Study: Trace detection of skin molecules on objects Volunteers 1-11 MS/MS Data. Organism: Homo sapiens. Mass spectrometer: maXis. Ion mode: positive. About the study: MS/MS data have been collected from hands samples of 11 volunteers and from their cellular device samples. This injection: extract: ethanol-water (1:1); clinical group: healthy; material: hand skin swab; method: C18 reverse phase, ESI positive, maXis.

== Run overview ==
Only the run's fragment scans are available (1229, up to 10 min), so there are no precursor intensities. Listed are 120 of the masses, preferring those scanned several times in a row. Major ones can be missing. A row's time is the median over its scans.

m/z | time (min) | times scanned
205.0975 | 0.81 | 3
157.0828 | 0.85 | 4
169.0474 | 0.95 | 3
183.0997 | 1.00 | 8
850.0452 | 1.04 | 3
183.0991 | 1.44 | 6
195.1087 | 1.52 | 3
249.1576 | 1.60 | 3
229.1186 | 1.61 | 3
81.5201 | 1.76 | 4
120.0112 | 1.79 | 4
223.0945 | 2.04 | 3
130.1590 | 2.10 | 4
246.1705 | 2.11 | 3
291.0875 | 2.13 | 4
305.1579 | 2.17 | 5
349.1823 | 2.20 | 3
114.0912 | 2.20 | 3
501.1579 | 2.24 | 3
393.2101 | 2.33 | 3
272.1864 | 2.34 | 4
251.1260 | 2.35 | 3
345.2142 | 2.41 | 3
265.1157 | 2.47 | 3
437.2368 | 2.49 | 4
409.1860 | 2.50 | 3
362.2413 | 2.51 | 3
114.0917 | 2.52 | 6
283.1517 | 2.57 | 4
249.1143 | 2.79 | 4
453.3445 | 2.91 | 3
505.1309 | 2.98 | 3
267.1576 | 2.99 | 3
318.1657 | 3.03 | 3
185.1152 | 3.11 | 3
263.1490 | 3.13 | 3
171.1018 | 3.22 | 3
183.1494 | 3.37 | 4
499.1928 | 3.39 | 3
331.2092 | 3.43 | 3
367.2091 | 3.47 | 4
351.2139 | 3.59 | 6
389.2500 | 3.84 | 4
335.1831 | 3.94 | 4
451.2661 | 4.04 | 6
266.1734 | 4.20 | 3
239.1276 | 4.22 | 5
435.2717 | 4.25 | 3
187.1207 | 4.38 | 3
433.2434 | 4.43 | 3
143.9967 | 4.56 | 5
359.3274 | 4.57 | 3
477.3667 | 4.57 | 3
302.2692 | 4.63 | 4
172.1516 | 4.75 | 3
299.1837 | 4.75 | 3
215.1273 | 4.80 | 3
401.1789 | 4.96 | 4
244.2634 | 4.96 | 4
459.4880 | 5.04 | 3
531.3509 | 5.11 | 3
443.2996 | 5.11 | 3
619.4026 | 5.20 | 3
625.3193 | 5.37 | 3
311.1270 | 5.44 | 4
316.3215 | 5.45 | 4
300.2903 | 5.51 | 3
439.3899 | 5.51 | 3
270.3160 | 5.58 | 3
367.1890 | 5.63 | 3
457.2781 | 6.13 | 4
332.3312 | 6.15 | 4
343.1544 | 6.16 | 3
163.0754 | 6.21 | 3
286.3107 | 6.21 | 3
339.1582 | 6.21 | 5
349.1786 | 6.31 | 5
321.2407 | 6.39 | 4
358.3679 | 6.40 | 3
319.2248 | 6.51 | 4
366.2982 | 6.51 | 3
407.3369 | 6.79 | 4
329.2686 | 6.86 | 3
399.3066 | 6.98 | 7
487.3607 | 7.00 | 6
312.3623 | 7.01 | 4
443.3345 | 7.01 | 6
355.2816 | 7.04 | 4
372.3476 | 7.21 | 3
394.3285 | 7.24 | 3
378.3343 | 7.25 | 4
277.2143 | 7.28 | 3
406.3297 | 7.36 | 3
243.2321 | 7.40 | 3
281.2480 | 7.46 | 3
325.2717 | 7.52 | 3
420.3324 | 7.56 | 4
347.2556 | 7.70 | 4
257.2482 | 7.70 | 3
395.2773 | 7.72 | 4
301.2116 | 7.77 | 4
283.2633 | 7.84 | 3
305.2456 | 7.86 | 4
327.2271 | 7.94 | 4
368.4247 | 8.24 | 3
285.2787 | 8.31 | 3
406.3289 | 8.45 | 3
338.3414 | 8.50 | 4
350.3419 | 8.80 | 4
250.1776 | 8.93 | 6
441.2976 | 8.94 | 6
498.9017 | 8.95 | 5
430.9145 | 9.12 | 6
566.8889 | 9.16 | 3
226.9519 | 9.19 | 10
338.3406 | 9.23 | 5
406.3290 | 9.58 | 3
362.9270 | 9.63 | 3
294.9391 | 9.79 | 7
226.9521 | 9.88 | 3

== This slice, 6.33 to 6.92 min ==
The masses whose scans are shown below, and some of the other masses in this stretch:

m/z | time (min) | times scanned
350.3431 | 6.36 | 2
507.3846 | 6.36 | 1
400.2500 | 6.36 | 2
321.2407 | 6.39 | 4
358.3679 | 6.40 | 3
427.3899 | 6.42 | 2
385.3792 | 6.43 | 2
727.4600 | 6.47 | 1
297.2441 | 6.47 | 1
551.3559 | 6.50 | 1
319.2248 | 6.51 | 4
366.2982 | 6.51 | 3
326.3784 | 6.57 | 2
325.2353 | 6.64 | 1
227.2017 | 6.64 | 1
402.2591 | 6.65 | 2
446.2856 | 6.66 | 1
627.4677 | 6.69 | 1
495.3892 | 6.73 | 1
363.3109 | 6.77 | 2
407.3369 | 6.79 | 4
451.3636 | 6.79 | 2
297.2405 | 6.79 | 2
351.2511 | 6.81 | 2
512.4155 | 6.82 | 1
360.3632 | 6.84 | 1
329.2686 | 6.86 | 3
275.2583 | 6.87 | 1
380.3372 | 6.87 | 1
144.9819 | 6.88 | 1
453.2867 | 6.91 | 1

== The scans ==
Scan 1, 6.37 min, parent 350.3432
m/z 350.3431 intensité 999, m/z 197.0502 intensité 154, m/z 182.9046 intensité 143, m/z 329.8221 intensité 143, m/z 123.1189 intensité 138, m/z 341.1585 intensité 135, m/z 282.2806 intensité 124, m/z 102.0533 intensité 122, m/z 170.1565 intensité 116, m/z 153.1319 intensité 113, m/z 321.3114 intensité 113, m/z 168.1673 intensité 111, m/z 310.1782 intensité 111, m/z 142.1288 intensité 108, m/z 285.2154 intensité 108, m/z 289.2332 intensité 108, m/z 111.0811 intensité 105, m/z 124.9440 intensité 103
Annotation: Ion formula probably C23H44NO+. A better scan would help confirm this.

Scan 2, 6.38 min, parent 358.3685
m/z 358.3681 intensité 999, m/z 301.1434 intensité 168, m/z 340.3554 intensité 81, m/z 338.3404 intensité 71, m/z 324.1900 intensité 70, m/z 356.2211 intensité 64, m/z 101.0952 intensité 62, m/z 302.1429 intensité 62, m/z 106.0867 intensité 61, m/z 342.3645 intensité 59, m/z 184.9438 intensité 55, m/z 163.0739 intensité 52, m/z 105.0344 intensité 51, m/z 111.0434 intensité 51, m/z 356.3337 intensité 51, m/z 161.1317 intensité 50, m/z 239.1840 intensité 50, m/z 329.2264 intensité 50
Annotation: Ion formula probably C22H48NO2+. A better scan would help confirm this.

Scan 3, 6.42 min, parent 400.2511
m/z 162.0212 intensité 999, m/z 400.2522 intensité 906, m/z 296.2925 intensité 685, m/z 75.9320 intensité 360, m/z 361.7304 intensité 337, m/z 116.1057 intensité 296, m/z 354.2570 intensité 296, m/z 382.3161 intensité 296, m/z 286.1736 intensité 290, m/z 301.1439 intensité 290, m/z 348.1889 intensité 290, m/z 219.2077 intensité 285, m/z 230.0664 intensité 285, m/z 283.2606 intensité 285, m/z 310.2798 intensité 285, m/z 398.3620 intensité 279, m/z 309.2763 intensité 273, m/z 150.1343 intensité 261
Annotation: Ion formula probably C19H39NNaO4S+. A better scan would help confirm this.

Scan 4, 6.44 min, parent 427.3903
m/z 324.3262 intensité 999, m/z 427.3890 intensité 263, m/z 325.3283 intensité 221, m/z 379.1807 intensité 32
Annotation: Tentatively carboxymethyl-dimethyl-[3-(octadecanoylamino)propyl]azanium, CCCCCCCCCCCCCCCCCC(=O)NCCC[N+](C)(C)CC(=O)[O-] or a related isomer (C25H50N2O3, [M+H]+).
Peaks:
- 324.3262 = C21H42NO+
- 427.3890 = C25H51N2O3+ (precursor)

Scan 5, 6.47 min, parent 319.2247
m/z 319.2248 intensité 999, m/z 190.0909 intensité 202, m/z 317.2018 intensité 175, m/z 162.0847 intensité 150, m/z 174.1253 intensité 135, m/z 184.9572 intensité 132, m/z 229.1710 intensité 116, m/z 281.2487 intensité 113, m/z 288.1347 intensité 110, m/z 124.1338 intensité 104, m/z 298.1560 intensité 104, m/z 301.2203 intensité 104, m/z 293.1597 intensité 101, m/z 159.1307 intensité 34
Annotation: Ion formula probably C18H32NaO3+. Another ion of the same compound would help confirm this. Much of the strong signal is not assigned to this ion.

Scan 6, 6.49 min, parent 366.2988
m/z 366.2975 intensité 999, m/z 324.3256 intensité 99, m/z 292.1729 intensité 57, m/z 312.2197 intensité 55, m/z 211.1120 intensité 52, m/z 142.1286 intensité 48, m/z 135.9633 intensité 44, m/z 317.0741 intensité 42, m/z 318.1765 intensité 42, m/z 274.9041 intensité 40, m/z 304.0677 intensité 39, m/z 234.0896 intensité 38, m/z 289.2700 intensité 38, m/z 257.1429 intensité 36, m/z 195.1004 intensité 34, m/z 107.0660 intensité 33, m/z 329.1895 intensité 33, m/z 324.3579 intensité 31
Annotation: Ion formula probably C20H41NNaO3+. Another ion of the same compound would help confirm this.

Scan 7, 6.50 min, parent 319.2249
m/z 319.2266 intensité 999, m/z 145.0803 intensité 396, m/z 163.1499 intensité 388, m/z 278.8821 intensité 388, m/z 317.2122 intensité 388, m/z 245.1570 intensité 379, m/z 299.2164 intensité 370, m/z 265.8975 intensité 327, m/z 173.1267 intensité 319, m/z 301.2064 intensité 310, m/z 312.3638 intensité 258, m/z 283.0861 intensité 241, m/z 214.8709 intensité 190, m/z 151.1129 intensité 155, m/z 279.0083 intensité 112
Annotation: Ion formula probably C18H32NaO3+. Another ion of the same compound would help confirm this. Much of the strong signal is not assigned to this ion.

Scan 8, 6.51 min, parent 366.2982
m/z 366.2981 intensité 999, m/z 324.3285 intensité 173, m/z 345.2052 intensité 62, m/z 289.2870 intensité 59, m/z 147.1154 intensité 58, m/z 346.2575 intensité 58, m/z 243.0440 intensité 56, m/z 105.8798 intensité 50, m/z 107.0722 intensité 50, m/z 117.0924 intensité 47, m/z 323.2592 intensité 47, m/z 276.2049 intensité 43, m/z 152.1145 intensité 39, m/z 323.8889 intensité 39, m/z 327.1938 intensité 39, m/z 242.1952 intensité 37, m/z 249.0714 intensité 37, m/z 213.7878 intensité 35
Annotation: Ion formula probably C20H41NNaO3+. Another ion of the same compound would help confirm this.

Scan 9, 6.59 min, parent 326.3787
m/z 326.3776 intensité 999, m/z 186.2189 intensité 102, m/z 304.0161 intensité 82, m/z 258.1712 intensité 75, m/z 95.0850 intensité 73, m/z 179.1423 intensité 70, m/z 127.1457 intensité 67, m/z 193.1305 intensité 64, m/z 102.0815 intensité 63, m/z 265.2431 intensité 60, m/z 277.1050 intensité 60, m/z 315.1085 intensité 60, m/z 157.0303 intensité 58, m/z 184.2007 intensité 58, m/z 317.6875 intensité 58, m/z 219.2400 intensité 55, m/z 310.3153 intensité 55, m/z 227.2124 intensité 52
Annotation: Ion formula probably C22H48N+. A better scan would help confirm this.

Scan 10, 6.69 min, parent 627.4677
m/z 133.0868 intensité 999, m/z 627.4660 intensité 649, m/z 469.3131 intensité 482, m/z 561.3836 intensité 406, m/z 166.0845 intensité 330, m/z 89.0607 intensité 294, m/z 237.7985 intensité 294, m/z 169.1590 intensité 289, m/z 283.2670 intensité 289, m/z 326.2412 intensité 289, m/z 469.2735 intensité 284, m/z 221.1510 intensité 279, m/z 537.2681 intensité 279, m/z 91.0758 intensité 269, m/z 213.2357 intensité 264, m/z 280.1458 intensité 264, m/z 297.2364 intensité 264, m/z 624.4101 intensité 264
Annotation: Small ions: 91.0758 C4H11O2+, 89.0607 C4H9O2+. Often a marker: 89.0607 (polyethylene glycol unit); isomers are possible.

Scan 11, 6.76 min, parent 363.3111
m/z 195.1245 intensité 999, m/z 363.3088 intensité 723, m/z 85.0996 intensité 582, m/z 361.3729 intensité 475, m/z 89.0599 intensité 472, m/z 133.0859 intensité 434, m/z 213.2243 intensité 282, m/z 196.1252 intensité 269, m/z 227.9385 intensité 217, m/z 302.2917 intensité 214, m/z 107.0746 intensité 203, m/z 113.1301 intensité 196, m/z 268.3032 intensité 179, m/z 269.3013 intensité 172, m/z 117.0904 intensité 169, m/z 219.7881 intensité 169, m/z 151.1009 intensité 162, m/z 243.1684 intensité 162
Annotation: Ion formula probably C20H43O5+. A better scan would help confirm this. Much of the strong signal is not assigned to this ion.

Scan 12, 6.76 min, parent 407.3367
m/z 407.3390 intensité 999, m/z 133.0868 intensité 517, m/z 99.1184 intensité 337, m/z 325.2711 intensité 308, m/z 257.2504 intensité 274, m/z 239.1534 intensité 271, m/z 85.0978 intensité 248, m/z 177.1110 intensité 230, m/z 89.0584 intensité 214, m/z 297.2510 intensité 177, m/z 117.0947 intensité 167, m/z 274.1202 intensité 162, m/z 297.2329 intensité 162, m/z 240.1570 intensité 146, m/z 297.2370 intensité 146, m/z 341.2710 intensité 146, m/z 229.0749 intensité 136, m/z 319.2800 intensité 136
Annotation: Small ions: 133.0868 C6H13O3+. Often a marker: 133.0868 (polyethylene glycol unit); isomers are possible.

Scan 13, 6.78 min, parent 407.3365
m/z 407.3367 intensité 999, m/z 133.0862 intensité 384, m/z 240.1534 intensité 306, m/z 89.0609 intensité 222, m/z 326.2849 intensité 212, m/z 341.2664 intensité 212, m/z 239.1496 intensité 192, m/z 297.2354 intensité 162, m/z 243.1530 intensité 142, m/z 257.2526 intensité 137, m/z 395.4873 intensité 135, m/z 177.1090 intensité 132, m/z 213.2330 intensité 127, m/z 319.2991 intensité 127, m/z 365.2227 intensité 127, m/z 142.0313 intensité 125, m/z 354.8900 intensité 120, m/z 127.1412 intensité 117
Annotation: Small ions: 133.0862 C6H13O3+. Often a marker: 133.0862 (polyethylene glycol unit); isomers are possible.

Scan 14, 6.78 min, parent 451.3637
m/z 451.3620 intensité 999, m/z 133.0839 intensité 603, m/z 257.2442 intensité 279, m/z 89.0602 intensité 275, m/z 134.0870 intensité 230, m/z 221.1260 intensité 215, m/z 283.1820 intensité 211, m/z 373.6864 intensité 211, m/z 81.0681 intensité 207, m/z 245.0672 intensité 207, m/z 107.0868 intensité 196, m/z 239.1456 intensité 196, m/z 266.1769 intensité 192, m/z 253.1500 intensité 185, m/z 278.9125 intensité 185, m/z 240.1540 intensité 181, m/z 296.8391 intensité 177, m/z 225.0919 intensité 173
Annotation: Ion formula probably C24H51O7+. A better scan would help confirm this. Much of the strong signal is not assigned to this ion.

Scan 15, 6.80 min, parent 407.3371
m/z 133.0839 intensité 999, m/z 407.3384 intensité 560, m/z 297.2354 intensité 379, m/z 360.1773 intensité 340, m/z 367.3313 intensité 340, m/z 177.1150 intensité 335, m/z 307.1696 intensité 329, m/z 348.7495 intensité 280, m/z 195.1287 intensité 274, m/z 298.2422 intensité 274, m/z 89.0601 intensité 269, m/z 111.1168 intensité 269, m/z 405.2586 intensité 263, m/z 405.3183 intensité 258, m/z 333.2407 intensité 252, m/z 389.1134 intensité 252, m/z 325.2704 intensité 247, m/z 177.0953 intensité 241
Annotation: Ion formula probably C22H47O6+. A better scan would help confirm this. Much of the strong signal is not assigned to this ion.

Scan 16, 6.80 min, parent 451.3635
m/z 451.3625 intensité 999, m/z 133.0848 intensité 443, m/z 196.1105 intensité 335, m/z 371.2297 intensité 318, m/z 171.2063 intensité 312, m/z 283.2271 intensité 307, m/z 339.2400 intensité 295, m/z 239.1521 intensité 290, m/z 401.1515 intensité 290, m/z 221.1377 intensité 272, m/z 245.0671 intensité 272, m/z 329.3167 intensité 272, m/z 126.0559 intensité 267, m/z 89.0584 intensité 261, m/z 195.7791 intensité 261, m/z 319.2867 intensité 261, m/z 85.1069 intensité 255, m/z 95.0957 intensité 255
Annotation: Ion formula probably C24H51O7+. A better scan would help confirm this. Much of the strong signal is not assigned to this ion.

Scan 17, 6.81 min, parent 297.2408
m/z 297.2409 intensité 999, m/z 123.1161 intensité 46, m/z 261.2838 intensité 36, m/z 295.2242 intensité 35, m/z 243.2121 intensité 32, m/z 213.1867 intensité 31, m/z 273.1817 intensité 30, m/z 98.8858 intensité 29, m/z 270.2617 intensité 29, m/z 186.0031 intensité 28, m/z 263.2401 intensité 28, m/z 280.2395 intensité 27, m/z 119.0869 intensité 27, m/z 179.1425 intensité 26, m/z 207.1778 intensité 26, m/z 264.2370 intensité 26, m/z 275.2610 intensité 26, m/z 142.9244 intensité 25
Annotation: Ion formula probably C16H34NaO3+. Another ion of the same compound would help confirm this.

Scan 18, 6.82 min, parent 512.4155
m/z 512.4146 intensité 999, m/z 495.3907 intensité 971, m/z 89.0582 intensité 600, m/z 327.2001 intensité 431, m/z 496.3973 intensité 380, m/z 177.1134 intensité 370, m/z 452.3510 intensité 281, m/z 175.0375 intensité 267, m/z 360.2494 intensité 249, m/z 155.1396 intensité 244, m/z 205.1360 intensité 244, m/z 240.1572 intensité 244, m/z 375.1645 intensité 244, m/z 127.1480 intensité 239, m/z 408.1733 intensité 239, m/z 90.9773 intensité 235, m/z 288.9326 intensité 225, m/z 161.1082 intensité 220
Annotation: Small ions: 127.1480 C9H19+.

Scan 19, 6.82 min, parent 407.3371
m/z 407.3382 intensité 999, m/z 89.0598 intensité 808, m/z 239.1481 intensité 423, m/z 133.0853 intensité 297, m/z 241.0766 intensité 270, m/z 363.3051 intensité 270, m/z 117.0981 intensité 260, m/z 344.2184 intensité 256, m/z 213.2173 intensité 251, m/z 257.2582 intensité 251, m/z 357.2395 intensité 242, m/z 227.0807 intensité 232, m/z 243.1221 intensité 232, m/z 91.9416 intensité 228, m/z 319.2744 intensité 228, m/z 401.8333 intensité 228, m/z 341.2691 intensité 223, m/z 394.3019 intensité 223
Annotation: Ion formula probably C22H47O6+. A better scan would help confirm this. Much of the strong signal is not assigned to this ion.

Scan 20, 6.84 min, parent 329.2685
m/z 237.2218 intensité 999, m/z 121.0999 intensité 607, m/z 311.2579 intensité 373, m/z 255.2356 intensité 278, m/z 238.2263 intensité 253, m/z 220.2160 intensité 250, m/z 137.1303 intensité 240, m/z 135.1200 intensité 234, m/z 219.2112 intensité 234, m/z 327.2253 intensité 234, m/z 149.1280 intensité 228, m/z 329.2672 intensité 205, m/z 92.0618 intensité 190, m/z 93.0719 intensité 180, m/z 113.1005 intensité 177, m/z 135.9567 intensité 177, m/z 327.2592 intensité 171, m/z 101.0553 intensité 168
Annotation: Unknown.

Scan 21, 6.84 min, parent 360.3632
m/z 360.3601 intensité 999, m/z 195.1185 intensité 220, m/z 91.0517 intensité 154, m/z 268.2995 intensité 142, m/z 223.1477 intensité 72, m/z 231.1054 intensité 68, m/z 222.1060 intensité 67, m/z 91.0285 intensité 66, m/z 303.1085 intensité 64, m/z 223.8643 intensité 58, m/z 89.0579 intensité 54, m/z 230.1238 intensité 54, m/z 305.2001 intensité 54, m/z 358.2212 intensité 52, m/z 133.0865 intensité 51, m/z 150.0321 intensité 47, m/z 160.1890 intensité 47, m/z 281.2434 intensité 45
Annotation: The ion is C25H46N+. A better scan would help confirm this.

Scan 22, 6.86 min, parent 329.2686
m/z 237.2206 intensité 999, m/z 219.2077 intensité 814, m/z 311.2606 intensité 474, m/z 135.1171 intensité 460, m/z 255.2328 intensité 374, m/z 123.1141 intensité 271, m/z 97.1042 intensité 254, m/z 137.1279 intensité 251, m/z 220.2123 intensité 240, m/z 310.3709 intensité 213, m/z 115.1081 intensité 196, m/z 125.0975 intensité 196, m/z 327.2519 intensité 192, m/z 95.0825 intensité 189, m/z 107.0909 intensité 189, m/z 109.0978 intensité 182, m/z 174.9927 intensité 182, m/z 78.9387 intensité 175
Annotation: Unassigned.

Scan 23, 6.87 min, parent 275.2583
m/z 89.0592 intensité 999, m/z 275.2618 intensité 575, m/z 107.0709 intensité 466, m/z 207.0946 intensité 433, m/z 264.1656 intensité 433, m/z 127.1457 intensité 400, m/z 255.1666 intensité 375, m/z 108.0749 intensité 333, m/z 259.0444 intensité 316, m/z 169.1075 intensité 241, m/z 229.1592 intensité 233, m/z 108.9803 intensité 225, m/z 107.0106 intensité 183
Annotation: Small ions: 107.0709 C4H11O3+, 89.0592 C4H9O2+. Often a marker: 89.0592 (polyethylene glycol unit); isomers are possible.

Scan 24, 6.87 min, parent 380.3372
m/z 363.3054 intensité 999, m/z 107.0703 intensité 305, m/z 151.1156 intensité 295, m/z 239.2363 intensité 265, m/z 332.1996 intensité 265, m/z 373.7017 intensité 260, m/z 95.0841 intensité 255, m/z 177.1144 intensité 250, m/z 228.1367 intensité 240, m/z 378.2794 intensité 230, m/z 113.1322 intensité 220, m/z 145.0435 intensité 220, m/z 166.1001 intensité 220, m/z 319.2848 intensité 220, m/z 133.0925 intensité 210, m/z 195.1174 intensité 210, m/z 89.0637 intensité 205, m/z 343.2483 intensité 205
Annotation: Small ions: 113.1322 C8H17+, 107.0703 C4H11O3+.

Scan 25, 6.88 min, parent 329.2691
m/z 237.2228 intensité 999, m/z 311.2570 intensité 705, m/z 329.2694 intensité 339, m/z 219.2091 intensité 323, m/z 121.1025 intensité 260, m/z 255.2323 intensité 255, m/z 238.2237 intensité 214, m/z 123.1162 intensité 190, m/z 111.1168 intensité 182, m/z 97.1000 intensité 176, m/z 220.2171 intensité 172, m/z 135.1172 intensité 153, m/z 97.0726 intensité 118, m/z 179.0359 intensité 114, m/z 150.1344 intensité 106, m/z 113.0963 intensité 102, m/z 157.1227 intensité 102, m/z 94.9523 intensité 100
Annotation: Ion formula probably C19H37O4+.
Peaks:
- 97.1000 = C7H13+
- 111.1168 = C8H15+
- 113.0963 = C7H13O+
- 123.1162 = C9H15+
- 135.1172 = C10H15+
- 157.1227 = C9H17O2+
- 219.2091 = C16H27+
- 237.2228 = C16H29O+
- 255.2323 = C16H31O2+
- 311.2570 = C19H35O3+
- 329.2694 = C19H37O4+ (precursor)

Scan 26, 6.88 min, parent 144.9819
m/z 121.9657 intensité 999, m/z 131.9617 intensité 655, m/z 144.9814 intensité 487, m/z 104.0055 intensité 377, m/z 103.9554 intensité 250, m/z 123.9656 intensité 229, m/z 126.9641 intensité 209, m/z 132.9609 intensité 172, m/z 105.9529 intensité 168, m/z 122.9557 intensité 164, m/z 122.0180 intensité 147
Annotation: Likely inorganic or metal-containing ion.

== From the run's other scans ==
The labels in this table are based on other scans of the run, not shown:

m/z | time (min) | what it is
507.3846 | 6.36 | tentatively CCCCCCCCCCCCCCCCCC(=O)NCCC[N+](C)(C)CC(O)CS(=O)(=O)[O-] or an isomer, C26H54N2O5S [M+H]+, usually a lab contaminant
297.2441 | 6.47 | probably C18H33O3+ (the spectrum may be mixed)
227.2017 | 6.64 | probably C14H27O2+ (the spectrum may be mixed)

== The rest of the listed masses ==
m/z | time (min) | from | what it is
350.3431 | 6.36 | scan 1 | tentatively C23H44NO+
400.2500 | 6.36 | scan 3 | tentatively C19H39NNaO4S+
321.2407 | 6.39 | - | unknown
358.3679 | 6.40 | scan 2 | tentatively C22H48NO2+
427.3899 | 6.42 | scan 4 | tentatively carboxymethyl-dimethyl-[3-(octadecanoylamino)propyl]azanium or an isomer, C25H50N2O3 [M+H]+, usually a lab contaminant
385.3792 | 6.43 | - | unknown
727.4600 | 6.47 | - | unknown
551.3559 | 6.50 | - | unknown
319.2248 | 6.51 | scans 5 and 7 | tentatively C18H32NaO3+ (the spectrum may be mixed)
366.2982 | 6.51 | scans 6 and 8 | tentatively C20H41NNaO3+
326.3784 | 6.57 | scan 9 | tentatively C22H48N+
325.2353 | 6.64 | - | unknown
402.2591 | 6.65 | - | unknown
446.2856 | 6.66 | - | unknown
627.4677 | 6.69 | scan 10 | unknown
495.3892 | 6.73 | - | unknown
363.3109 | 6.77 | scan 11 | tentatively C20H43O5+ (the spectrum may be mixed)
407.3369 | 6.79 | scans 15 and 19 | tentatively C22H47O6+ (the spectrum may be mixed)
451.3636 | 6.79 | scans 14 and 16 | tentatively C24H51O7+ (the spectrum may be mixed)
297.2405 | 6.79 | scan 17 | tentatively C16H34NaO3+
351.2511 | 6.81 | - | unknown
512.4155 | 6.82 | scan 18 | unknown
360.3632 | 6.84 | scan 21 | probably C25H46N+
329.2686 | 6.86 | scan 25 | tentatively C19H37O4+
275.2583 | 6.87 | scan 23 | unknown
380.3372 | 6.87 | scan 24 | unknown
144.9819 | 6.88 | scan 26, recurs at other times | probably an inorganic or metal-containing ion (perhaps background, or a peak's tail)
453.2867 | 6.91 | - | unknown